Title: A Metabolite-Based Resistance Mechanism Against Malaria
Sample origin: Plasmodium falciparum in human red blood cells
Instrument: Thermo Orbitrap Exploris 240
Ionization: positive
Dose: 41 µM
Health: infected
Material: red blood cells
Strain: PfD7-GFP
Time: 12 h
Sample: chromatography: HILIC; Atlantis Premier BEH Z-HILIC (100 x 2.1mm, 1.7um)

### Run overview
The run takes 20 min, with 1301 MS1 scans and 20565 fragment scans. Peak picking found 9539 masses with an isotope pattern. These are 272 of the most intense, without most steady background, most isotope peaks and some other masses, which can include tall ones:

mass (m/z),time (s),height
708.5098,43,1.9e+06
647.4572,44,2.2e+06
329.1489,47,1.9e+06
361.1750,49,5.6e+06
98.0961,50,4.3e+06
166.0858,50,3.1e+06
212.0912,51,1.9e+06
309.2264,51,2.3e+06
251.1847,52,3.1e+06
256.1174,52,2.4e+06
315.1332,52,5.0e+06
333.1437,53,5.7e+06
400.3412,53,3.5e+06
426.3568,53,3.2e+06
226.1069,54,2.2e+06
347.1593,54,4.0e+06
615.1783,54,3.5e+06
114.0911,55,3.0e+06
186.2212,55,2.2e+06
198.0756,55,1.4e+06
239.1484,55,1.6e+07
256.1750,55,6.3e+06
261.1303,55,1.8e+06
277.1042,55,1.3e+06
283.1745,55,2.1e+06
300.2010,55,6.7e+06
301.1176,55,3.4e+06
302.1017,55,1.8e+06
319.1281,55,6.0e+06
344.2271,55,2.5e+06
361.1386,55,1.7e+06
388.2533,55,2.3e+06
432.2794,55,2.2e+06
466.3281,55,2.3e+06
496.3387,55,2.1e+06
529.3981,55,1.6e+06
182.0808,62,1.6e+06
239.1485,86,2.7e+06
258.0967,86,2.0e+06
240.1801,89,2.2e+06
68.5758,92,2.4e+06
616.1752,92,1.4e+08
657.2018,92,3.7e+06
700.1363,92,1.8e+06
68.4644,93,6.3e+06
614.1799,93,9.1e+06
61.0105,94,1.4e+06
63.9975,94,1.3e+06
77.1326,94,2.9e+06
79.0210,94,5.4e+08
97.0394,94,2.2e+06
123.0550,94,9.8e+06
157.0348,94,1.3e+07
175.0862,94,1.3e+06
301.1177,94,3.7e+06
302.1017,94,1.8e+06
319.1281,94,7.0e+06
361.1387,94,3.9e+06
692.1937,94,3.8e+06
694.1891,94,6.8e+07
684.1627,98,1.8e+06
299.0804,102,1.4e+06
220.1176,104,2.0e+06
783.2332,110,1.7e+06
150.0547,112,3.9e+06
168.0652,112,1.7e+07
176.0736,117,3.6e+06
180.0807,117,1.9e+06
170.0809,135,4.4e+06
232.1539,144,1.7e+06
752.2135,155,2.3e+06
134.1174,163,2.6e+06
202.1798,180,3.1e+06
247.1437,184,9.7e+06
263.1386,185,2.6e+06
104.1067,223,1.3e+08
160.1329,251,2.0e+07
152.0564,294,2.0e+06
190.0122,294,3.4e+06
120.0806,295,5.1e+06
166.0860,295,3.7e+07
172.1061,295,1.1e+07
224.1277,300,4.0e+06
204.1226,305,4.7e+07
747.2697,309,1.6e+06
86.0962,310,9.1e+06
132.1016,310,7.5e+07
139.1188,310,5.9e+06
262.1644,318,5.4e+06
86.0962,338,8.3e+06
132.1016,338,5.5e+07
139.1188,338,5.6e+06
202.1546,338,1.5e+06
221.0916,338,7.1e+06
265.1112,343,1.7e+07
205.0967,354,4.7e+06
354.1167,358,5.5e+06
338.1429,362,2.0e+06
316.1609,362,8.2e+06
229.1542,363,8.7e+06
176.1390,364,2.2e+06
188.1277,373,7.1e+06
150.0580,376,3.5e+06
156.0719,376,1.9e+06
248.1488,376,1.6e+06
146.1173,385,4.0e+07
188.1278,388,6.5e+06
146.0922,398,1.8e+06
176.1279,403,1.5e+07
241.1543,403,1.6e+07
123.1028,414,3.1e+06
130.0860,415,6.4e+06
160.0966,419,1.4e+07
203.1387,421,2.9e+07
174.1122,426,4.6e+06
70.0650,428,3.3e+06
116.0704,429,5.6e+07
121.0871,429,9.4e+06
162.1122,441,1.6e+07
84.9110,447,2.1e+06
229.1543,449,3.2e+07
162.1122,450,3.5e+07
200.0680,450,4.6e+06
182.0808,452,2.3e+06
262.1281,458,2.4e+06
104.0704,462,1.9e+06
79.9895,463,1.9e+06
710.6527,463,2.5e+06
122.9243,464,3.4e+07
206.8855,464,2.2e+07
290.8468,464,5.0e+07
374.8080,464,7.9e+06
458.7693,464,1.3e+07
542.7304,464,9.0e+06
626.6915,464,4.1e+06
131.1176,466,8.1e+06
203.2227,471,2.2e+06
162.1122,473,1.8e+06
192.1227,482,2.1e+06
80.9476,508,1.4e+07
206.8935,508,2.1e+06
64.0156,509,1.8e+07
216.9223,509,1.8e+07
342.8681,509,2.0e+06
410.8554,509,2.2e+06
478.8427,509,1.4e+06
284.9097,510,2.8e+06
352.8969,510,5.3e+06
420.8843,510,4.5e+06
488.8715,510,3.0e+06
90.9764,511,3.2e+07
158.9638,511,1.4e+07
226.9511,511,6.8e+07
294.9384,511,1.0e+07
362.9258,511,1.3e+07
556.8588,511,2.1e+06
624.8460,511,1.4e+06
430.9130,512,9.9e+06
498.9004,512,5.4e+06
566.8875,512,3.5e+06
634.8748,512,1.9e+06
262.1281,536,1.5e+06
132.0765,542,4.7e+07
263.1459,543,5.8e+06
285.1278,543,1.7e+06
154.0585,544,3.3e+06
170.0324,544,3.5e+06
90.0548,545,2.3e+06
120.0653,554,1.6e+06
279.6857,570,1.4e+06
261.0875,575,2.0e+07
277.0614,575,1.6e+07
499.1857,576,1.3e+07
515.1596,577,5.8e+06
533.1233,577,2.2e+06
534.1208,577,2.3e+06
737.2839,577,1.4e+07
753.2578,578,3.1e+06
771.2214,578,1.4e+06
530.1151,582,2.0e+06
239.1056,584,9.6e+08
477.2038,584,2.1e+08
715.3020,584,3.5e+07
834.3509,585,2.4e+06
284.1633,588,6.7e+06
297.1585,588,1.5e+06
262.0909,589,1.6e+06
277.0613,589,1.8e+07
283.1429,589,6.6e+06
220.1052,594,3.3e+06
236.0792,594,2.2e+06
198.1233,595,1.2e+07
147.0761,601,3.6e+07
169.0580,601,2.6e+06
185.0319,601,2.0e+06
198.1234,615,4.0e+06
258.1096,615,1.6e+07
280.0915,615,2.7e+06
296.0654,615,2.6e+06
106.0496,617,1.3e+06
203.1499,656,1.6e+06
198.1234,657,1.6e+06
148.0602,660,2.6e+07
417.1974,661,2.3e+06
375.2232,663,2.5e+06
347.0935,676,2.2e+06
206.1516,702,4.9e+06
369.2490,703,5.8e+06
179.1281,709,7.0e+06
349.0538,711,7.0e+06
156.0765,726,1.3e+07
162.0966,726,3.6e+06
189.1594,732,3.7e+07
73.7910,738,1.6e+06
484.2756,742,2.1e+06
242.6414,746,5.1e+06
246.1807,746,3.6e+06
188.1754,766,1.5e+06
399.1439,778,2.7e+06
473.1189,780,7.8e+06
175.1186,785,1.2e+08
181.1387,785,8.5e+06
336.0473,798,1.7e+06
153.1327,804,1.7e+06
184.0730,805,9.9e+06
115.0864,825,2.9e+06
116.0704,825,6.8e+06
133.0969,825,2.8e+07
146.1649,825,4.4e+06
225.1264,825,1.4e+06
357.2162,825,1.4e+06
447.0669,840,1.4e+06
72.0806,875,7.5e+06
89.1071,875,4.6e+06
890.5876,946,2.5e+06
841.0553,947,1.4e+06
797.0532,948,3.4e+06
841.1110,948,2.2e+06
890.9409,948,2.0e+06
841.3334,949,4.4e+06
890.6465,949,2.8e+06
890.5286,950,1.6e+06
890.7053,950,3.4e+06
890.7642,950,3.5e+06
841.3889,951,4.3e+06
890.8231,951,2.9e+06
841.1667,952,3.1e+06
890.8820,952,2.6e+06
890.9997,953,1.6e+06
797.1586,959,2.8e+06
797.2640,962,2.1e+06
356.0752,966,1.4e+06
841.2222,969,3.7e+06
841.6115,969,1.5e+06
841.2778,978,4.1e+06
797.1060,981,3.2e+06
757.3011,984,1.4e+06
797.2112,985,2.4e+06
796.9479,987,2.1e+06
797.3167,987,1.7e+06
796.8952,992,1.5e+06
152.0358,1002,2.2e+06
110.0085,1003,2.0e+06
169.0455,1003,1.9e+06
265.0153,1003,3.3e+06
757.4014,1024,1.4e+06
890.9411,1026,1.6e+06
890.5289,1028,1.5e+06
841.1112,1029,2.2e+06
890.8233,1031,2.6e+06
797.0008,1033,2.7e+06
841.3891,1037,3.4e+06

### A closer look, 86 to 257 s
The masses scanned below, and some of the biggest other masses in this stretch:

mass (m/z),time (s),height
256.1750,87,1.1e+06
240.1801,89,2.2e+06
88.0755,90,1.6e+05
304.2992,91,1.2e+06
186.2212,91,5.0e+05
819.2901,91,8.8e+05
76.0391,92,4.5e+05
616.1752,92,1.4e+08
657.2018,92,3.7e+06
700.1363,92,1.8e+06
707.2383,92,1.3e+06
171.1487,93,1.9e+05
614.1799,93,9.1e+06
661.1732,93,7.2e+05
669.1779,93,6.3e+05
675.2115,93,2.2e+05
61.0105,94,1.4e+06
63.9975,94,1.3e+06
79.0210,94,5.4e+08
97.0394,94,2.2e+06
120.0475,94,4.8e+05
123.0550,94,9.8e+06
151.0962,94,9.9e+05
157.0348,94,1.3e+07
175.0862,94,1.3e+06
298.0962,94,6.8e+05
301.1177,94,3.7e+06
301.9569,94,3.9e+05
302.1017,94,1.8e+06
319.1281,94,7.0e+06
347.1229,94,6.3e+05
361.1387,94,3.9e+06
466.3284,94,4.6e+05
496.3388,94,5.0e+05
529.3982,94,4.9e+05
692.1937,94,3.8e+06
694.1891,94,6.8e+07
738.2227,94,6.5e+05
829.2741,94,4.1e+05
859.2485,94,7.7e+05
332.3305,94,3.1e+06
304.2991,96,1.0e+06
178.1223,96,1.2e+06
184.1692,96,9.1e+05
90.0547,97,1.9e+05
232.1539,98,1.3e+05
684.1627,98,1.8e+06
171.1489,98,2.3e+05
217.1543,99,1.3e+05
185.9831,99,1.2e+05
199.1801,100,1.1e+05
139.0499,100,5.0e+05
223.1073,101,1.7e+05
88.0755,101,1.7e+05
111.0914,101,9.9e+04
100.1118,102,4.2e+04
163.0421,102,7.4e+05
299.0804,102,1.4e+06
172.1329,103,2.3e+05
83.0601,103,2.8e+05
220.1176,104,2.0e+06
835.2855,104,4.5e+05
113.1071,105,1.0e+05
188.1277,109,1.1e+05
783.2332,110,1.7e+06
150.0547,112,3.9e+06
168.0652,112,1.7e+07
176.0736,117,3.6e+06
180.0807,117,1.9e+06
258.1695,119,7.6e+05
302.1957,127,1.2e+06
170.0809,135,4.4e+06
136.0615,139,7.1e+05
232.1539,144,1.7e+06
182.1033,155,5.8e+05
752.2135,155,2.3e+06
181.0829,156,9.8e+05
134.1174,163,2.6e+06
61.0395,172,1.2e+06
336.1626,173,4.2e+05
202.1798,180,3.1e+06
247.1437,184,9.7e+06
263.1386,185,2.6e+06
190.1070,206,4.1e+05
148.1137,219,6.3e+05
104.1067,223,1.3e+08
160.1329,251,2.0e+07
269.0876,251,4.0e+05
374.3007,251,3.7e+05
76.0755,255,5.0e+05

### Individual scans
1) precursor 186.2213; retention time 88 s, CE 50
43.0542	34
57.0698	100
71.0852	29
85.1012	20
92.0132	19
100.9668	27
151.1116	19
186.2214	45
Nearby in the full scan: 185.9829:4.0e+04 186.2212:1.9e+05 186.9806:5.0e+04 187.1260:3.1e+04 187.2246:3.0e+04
Ion formula C12H28N+; adduct and structure open. Confidence 1.00. Class: Organonitrogen compounds.
Peaks: m/z 43.0542 C3H7+; m/z 57.0698 C4H9+; m/z 71.0852 C5H11+; m/z 85.1012 C6H13+; m/z 186.2214 C12H28N+ precursor

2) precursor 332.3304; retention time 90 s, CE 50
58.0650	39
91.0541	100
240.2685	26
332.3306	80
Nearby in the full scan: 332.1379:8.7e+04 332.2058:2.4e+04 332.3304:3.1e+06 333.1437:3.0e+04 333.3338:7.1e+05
[M]+ of C23H42N: Benzyl-dimethyl-tetradecylammonium, CCCCCCCCCCCCCC[N+](C)(C)Cc1ccccc1, or an isomer much like it. Confidence 0.97. Class: Benzene and substituted derivatives.
Peaks: m/z 58.0650 C3H8N+; m/z 91.0541 C7H7+; m/z 240.2685 C16H34N+ (loss of C7H8); m/z 332.3306 C23H42N+ precursor

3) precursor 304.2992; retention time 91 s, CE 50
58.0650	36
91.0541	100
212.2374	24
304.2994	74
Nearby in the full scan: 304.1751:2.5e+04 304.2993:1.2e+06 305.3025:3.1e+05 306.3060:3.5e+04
[M]+ of C21H38N: Benzododecinium, CCCCCCCCCCCC[N+](C)(C)Cc1ccccc1, or an isomer much like it. Confidence 0.97. Class: Benzene and substituted derivatives.
Peaks: m/z 58.0650 C3H8N+; m/z 91.0541 C7H7+; m/z 212.2374 C14H30N+ (loss of C7H8); m/z 304.2994 C21H38N+ precursor

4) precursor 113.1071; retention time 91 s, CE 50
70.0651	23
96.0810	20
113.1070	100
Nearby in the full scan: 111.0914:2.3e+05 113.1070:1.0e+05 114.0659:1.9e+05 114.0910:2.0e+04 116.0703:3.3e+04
Ion formula C6H13N2+; adduct and structure open. Confidence 1.00.
Peaks: m/z 70.0651 C4H8N+ (loss of C2H5N); m/z 96.0810 C6H10N+ (loss of NH3); m/z 113.1070 C6H13N2+ precursor
Possible structures for C6H12N2 [M+H]+ (probability): 2,4,5-trimethyl-2,3-dihydro-1H-imidazole, CC1=C(C)NC(C)N1, p=0.06; 5,6-dimethyl-1,2,3,6-tetrahydropyrazine, CC1=NCCNC1C, p=0.06; 1,2,3,6,7,8-hexahydro-1,4-diazocine, C1=NCCNCCC1, p=0.06; 1-[(2R)-pyrrolidin-2-yl]ethanimine, CC(=N)C1CCCN1, p=0.03; other, p=0.79

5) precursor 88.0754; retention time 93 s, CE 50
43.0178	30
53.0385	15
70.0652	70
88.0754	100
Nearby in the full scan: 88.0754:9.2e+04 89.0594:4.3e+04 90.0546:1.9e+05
Ion formula C4H10NO+; adduct and structure open. May be an in-source fragment. Confidence 1.00.
Peaks: m/z 43.0178 C2H3O+ (loss of C2H7N); m/z 53.0385 C4H5+ (loss of H2O + NH3); m/z 70.0652 C4H8N+ (loss of H2O); m/z 88.0754 C4H10NO+ precursor

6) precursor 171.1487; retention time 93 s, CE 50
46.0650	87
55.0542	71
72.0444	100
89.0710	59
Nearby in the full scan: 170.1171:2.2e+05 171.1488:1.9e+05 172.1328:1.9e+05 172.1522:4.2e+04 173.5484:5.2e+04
C9H19N2O+; most likely C9H18N2O as [M+H]+. No structure assigned. Confidence 0.99. Class: Organic carbonic acids and derivatives.
Peaks: m/z 46.0650 C2H8N+; m/z 55.0542 C4H7+; m/z 72.0444 C3H6NO+ (loss of C6H13N); m/z 89.0710 C3H9N2O+ (loss of C6H10)
Possible structures for C9H18N2O [M+H]+ (probability): 3-Cyclohexyl-1,1-dimethylurea, CN(C)C(=O)NC1CCCCC1, p=0.10; other, p=0.90

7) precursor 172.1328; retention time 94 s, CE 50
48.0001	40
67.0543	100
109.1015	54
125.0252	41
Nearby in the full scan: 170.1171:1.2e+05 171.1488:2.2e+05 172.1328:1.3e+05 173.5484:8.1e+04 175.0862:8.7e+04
Ion formula C9H18NO2+; adduct and structure open. Confidence 0.99.
Peaks: m/z 48.0001 C4+•; m/z 67.0543 C5H7+; m/z 109.1015 C8H13+ (loss of CH5NO2)

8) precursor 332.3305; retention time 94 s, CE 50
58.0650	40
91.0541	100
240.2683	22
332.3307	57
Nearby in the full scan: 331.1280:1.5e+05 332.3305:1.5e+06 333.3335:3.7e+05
Ion formula C23H42N+; adduct and structure open. Confidence 1.00. Class: Benzene and substituted derivatives.
Peaks: m/z 58.0650 C3H8N+; m/z 91.0541 C7H7+; m/z 240.2683 C16H34N+ (loss of C7H8); m/z 332.3307 C23H42N+ precursor

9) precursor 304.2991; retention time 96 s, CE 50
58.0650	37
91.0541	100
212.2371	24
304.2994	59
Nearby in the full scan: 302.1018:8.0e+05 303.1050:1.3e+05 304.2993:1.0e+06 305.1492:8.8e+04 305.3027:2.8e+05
[M]+ of C21H38N: Benzododecinium, CCCCCCCCCCCC[N+](C)(C)Cc1ccccc1, or an isomer much like it. Confidence 0.97. Class: Benzene and substituted derivatives.
Peaks: m/z 58.0650 C3H8N+; m/z 91.0541 C7H7+; m/z 212.2371 C14H30N+ (loss of C7H8); m/z 304.2994 C21H38N+ precursor

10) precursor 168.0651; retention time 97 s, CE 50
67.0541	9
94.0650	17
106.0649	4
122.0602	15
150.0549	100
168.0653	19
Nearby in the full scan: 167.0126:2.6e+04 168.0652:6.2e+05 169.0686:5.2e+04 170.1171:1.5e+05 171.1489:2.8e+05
C8H10NO3+; most likely C8H9NO3 as [M+H]+. No structure assigned. Confidence 1.00. Class: Pyridines and derivatives.
Peaks: m/z 67.0541 C5H7+; m/z 94.0650 C6H8N+ (loss of C2H2O3); m/z 122.0602 C7H8NO+ (loss of CH2O2); m/z 150.0549 C8H8NO2+ (loss of H2O); m/z 168.0653 C8H10NO3+ precursor
Possible structures for C8H9NO3 [M+H]+ (probability): Pyridoxal, Cc1ncc(CO)c(C=O)c1O, p=0.15; other, p=0.85

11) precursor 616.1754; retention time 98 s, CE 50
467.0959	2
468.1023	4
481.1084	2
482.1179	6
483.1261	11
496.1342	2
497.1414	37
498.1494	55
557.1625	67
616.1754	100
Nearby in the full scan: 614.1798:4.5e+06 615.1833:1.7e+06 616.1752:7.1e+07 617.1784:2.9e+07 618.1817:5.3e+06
Formula candidates: C24H36NNaO14P+ 0.30.

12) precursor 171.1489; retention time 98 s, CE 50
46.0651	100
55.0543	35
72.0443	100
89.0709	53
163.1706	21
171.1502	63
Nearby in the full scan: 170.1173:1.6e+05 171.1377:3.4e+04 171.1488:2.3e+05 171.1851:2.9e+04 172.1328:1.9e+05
C9H19N2O+; most likely C9H18N2O as [M+H]+. No structure assigned. Confidence 0.99. Class: Organic carbonic acids and derivatives.
Peaks: m/z 46.0651 C2H8N+; m/z 55.0543 C4H7+; m/z 72.0443 C3H6NO+ (loss of C6H13N); m/z 89.0709 C3H9N2O+ (loss of C6H10); m/z 171.1502 C9H19N2O+ precursor
Possible structures for C9H18N2O [M+H]+ (probability): 3-Cyclohexyl-1,1-dimethylurea, CN(C)C(=O)NC1CCCCC1, p=0.19; other, p=0.81

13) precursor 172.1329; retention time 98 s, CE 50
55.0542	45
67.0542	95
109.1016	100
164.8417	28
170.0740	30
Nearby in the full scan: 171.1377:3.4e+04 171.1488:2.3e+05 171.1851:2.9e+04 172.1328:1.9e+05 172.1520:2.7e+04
Ion formula C9H18NO2+; adduct and structure open. Confidence 1.00.
Peaks: m/z 55.0542 C4H7+; m/z 67.0542 C5H7+; m/z 109.1016 C8H13+ (loss of CH5NO2)

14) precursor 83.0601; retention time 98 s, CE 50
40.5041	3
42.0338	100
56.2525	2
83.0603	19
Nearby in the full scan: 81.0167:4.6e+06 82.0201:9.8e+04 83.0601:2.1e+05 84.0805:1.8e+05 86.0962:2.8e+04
Ion formula C4H7N2+; adduct and structure open. A better scan would help confirm this. Confidence 0.98.
Peaks: m/z 42.0338 C2H4N+ (loss of C2H3N); m/z 83.0603 C4H7N2+ precursor

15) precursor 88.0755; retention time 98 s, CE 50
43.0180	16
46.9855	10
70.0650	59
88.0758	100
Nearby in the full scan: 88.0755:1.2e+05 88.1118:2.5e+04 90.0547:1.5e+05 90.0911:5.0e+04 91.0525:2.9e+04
Ion formula C4H10NO+; adduct and structure open. May be an in-source fragment. Confidence 1.00.
Peaks: m/z 43.0180 C2H3O+ (loss of C2H7N); m/z 70.0650 C4H8N+ (loss of H2O); m/z 88.0758 C4H10NO+ precursor

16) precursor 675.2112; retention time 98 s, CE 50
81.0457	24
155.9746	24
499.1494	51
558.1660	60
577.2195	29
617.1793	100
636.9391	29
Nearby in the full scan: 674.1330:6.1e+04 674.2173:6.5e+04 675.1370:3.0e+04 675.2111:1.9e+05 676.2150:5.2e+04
No annotation.

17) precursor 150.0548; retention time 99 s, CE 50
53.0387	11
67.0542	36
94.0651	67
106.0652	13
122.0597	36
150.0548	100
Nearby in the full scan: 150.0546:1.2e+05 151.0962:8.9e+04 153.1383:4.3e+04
Appears at about the same time as scan 10, and the two masses fit one molecule, C8H9NO3, as [M+H]+ there and [M+H-H2O]+ here. The ion is then C8H8NO2+.
Peaks: m/z 53.0387 C4H5+ (loss of C4H3NO2); m/z 67.0542 C5H7+ (loss of C3HNO2); m/z 94.0651 C6H8N+ (loss of C2O2); m/z 106.0652 C7H8N+ (loss of CO2); m/z 122.0597 C7H8NO+ (loss of CO); m/z 150.0548 C8H8NO2+ precursor

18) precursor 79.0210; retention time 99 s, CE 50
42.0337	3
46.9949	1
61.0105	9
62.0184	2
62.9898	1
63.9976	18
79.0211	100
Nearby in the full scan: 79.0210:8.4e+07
Likely Dimethyl sulfoxide, C[S+](C)[O-] (C2H6OS, [M+H]+). Confidence 0.77.
Peaks: m/z 46.9949 CH3S+ (loss of CH4O); m/z 61.0105 C2H5S+ (loss of H2O); m/z 62.9898 CH3OS+ (loss of CH4); m/z 79.0211 C2H7OS+ precursor
Possible structures for C2H6OS [M+H]+ (probability): Dimethyl sulfoxide, C[S+](C)[O-], p=0.77; other, p=0.23

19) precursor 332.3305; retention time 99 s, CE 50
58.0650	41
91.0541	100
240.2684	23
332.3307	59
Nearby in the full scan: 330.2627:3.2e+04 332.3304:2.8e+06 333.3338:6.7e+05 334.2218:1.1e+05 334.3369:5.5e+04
[M]+ of C23H42N: Benzyl-dimethyl-tetradecylammonium, CCCCCCCCCCCCCC[N+](C)(C)Cc1ccccc1, or an isomer much like it. Confidence 0.97. Class: Benzene and substituted derivatives.
Peaks: m/z 58.0650 C3H8N+; m/z 91.0541 C7H7+; m/z 240.2684 C16H34N+ (loss of C7H8); m/z 332.3307 C23H42N+ precursor

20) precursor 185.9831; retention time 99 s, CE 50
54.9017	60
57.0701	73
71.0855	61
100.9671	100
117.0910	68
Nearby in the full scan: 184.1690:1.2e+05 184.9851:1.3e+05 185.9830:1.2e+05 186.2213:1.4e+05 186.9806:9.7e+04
Reads as inorganic or metal-containing ion. A better scan would help confirm this. Confidence 0.78. The spectrum may be mixed.

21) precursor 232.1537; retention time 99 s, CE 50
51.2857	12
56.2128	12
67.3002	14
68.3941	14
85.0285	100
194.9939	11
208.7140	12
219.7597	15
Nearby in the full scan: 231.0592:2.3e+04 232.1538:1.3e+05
Ion formula C11H22NO4+; adduct and structure open. Confidence 0.99.
Peaks: m/z 85.0285 C4H5O2+

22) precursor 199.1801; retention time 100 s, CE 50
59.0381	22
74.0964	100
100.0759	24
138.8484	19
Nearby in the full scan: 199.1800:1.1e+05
C11H23N2O+; most likely C11H22N2O as [M+H]+. No structure assigned. Confidence 0.92. Class: Organic carbonic acids and derivatives.
Peaks: m/z 74.0964 C4H12N+; m/z 100.0759 C5H10NO+ (loss of C6H13N)
Possible structures for C11H22N2O [M+H]+ (probability): 3-cyclohexyl-1,1-diethylurea, CCN(CC)C(=O)NC1CCCCC1, p=0.37; other, p=0.63

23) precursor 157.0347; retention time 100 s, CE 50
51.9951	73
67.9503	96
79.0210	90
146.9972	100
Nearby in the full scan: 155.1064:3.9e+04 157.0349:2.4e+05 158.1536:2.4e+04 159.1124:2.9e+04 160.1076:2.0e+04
Elutes with scan 18, and together they fit one molecule, C2H6OS, as [M+H]+ there and [2M+H]+ here. So this ion is probably C4H13O2S2+.

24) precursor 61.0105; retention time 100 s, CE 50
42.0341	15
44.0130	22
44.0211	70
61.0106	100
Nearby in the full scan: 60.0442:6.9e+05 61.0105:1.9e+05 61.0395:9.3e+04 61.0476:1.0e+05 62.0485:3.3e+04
Comes out with scan 18, whose fragments include this mass, so it may be a piece broken off in the ion source. Going by this scan only: Ion formula probably C2H5S+. This ion alone may not settle the call. The spectrum may be mixed.

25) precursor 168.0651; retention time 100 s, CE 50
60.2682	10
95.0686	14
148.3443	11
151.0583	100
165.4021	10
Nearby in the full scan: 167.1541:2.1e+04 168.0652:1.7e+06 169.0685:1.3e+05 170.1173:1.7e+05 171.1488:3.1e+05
Ion formula probably C8H10NO3+. Much of the strong signal is not assigned to this ion.

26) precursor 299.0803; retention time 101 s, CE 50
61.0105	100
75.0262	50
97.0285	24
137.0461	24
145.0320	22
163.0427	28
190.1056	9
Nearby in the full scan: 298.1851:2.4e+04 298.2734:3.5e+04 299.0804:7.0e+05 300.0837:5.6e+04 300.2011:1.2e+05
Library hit: 5'-Methylthioinosine; C11H14N4O4S; [M+H]+; CSCC1OC(n2cnc3c(=O)nc[nH]c32)C(O)C1O. Compound class: Nucleosides, nucleotides, and analogues > 5-deoxyribonucleosides.
Peaks: m/z 61.0105 C2H5S+; m/z 75.0262 C3H7S+; m/z 97.0285 C5H5O2+; m/z 137.0461 C5H5N4O+ (*n1cnc2c(=O)nc[nH]c21); m/z 145.0320 C6H9O2S+; m/z 163.0427 C6H11O3S+ (*C1OC(CSC)C(O)C1O)

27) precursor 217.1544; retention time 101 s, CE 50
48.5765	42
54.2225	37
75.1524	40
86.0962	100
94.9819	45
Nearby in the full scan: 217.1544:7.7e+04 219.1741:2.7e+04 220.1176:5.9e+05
Ion formula C10H21N2O3+; adduct and structure open. A better scan would help confirm this. Much of the strong signal is not assigned to this ion.

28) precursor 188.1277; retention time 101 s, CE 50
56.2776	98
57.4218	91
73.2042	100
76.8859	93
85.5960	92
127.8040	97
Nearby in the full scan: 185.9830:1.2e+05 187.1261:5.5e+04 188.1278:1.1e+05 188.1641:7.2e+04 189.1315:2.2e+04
Ion formula C9H18NO3+; adduct and structure open. A better scan would help confirm this. Much of the strong signal is not assigned to this ion.

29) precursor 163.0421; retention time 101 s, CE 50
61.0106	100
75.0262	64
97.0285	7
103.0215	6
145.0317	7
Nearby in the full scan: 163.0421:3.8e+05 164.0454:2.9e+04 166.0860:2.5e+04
Appears at about the same time as scan 26, whose fragments include this mass, so it may be a piece formed before the scan. Without that clue: Ion formula C6H11O3S+; adduct and structure open. Confidence 1.00.
Peaks: m/z 61.0106 C2H5S+; m/z 75.0262 C3H7S+ (loss of C3H4O3); m/z 97.0285 C5H5O2+; m/z 103.0215 C4H7OS+ (loss of C2H4O2); m/z 145.0317 C6H9O2S+ (loss of H2O)

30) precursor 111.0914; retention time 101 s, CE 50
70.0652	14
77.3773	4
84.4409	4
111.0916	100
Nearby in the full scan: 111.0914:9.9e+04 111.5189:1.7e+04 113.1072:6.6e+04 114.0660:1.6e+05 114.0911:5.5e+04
Ion formula C6H11N2+; adduct and structure open. A better scan would help confirm this. Confidence 0.98.
Peaks: m/z 70.0652 C4H8N+ (loss of C2H3N); m/z 111.0916 C6H11N2+ precursor

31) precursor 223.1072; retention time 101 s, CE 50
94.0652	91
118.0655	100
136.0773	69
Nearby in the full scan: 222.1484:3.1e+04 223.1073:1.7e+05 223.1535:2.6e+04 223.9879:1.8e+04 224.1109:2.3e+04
C11H15N2O3+; most likely C11H14N2O3 as [M+H]+. No structure assigned. Confidence 0.72.
Peaks: m/z 94.0652 C6H8N+; m/z 118.0655 C8H8N+
Possible structures for C11H14N2O3 [M+H]+ (probability): methyl 2-(4-acetamidophenyl)-2-aminoacetate, COC(=O)C(N)c1ccc(NC(C)=O)cc1, p=0.15; Nc1ccc(C2C(CO)NC(=O)C2O)cc1, p=0.03; other, p=0.82

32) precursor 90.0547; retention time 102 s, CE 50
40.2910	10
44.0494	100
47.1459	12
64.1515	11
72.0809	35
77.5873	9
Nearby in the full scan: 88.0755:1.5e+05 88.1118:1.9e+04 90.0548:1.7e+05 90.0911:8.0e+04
Ion formula C3H8NO2+; adduct and structure open. Confidence 1.00. Class: Carboxylic acids and derivatives. May be an in-source fragment.
Peaks: m/z 44.0494 C2H6N+ (loss of CH2O2)

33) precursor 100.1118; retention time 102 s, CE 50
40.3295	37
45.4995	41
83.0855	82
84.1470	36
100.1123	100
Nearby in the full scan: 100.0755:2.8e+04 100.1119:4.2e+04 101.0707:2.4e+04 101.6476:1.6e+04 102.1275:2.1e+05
Ion formula C6H14N+; adduct and structure open. A better scan would help confirm this.

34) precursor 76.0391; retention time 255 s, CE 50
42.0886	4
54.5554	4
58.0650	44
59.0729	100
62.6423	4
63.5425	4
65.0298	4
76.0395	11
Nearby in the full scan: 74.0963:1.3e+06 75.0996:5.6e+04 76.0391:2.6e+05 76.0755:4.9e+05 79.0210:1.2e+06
Ion formula probably C2H6NO2+. Much of the strong signal is not assigned to this ion. The spectrum may be mixed.

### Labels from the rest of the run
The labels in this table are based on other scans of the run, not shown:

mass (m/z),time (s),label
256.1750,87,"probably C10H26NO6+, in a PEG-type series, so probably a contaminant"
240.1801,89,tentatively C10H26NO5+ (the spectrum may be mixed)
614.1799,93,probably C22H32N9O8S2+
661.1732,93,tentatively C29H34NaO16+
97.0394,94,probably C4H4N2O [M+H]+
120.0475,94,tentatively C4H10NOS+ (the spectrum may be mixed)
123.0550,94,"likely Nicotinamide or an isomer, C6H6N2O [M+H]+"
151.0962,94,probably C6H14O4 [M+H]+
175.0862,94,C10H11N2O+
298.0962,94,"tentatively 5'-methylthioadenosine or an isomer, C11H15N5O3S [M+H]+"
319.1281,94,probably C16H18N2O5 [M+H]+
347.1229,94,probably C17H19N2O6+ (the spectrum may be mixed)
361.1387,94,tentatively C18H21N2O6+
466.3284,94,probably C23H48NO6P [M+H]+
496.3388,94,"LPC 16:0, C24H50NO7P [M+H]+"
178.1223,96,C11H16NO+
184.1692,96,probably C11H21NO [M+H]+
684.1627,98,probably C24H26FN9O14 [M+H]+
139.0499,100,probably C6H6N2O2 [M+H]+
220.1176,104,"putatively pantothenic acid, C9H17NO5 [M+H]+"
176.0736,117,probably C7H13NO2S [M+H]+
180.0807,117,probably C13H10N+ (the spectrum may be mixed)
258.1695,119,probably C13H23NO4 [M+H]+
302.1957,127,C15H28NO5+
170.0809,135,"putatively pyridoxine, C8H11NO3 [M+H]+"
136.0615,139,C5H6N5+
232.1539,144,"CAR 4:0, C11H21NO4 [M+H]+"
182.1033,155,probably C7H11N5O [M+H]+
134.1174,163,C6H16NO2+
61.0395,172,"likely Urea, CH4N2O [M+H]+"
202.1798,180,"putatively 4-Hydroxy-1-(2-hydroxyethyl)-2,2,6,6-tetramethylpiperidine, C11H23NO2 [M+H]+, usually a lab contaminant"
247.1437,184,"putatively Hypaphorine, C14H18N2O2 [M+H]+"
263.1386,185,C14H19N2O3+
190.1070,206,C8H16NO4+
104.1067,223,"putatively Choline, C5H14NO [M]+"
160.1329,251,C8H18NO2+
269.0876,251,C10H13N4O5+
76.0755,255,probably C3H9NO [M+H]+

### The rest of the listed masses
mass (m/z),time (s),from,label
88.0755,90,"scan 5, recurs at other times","C4H10NO+ (perhaps background, or a peak's tail)"
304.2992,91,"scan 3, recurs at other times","Benzododecinium or an isomer, C21H38N [M]+, usually a lab contaminant (perhaps background, or a peak's tail)"
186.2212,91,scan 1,C12H28N+
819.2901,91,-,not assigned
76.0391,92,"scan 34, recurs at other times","tentatively C2H6NO2+ (the spectrum may be mixed) (perhaps background, or a peak's tail)"
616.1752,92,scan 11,not assigned
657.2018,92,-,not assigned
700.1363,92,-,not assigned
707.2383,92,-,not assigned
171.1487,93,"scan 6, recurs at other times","probably C9H18N2O [M+H]+ (perhaps background, or a peak's tail)"
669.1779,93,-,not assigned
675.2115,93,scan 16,not assigned
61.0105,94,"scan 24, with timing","C2H5S+, probably an in-source fragment of the molecule that gives 79.0210 (likely Dimethyl sulfoxide), usually a lab contaminant"
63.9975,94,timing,"probably an in-source fragment of the molecule that gives 79.0210 (likely Dimethyl sulfoxide), usually a lab contaminant"
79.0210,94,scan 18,"likely Dimethyl sulfoxide, C2H6OS [M+H]+, usually a lab contaminant"
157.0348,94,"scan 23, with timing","probably [2M+H]+ of the molecule that gives 79.0210 (likely Dimethyl sulfoxide), usually a lab contaminant"
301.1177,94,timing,probably [M+H-H2O]+ of the molecule that gives 319.1281 (C16H18N2O5)
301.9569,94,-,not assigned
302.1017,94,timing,probably [M+H-NH3]+ of the molecule that gives 319.1281 (C16H18N2O5)
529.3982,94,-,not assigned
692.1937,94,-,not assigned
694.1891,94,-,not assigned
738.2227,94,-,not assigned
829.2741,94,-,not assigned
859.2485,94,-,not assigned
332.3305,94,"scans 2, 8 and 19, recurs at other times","Benzyl-dimethyl-tetradecylammonium or an isomer, C23H42N [M]+, usually a lab contaminant (perhaps background, or a peak's tail)"
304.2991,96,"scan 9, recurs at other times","Benzododecinium or an isomer, C21H38N [M]+, usually a lab contaminant (perhaps background, or a peak's tail)"
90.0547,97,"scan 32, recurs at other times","C3H8NO2+ (perhaps background, or a peak's tail)"
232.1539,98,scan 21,C11H22NO4+
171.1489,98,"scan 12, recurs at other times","probably C9H18N2O [M+H]+ (perhaps background, or a peak's tail)"
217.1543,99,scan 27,probably C10H21N2O3+ (the spectrum may be mixed)
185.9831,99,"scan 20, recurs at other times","probably an inorganic or metal-containing ion (perhaps background, or a peak's tail)"
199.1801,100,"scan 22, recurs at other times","probably C11H22N2O [M+H]+ (perhaps background, or a peak's tail)"
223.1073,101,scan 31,probably C11H14N2O3 [M+H]+
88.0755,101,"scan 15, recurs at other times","C4H10NO+ (perhaps background, or a peak's tail)"
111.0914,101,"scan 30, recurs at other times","probably C6H11N2+ (perhaps background, or a peak's tail)"
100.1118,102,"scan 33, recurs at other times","probably C6H14N+ (perhaps background, or a peak's tail)"
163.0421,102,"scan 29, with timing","C6H11O3S+, probably an in-source fragment of the molecule that gives 299.0804 (putatively 5'-Methylthioinosine)"
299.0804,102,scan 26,"putatively 5'-Methylthioinosine, C11H14N4O4S [M+H]+"
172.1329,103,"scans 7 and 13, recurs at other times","C9H18NO2+ (perhaps background, or a peak's tail)"
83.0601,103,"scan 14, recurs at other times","probably C4H7N2+ (perhaps background, or a peak's tail)"
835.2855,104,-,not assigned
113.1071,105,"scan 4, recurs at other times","C6H13N2+ (perhaps background, or a peak's tail)"
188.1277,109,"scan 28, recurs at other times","probably C9H18NO3+ (the spectrum may be mixed) (perhaps background, or a peak's tail)"
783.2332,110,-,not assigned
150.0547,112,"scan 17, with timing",probably [M+H-H2O]+ of the molecule that gives 168.0652 (C8H9NO3)
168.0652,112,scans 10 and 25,probably C8H9NO3 [M+H]+
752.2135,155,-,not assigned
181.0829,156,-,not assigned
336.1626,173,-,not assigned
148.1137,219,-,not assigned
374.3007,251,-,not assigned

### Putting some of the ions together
- At 94 s, 4 masses probably come from one molecule, likely Dimethyl sulfoxide (C2H6OS), usually a lab contaminant: 79.0210 [M+H]+, 157.0348 [2M+H]+, 61.0105 fragment and 63.9975 fragment.
- At 94 s, 3 masses probably come from one molecule, C16H18N2O5: 319.1281 [M+H]+, 301.1177 [M+H-H2O]+ and 302.1017 [M+H-NH3]+.
- At 102 s, 2 masses probably come from one molecule, putatively 5'-Methylthioinosine (C11H14N4O4S): 299.0804 [M+H]+ and 163.0421 fragment.
- At 112 s, 2 masses probably come from one molecule, C8H9NO3: 168.0652 [M+H]+ and 150.0547 [M+H-H2O]+.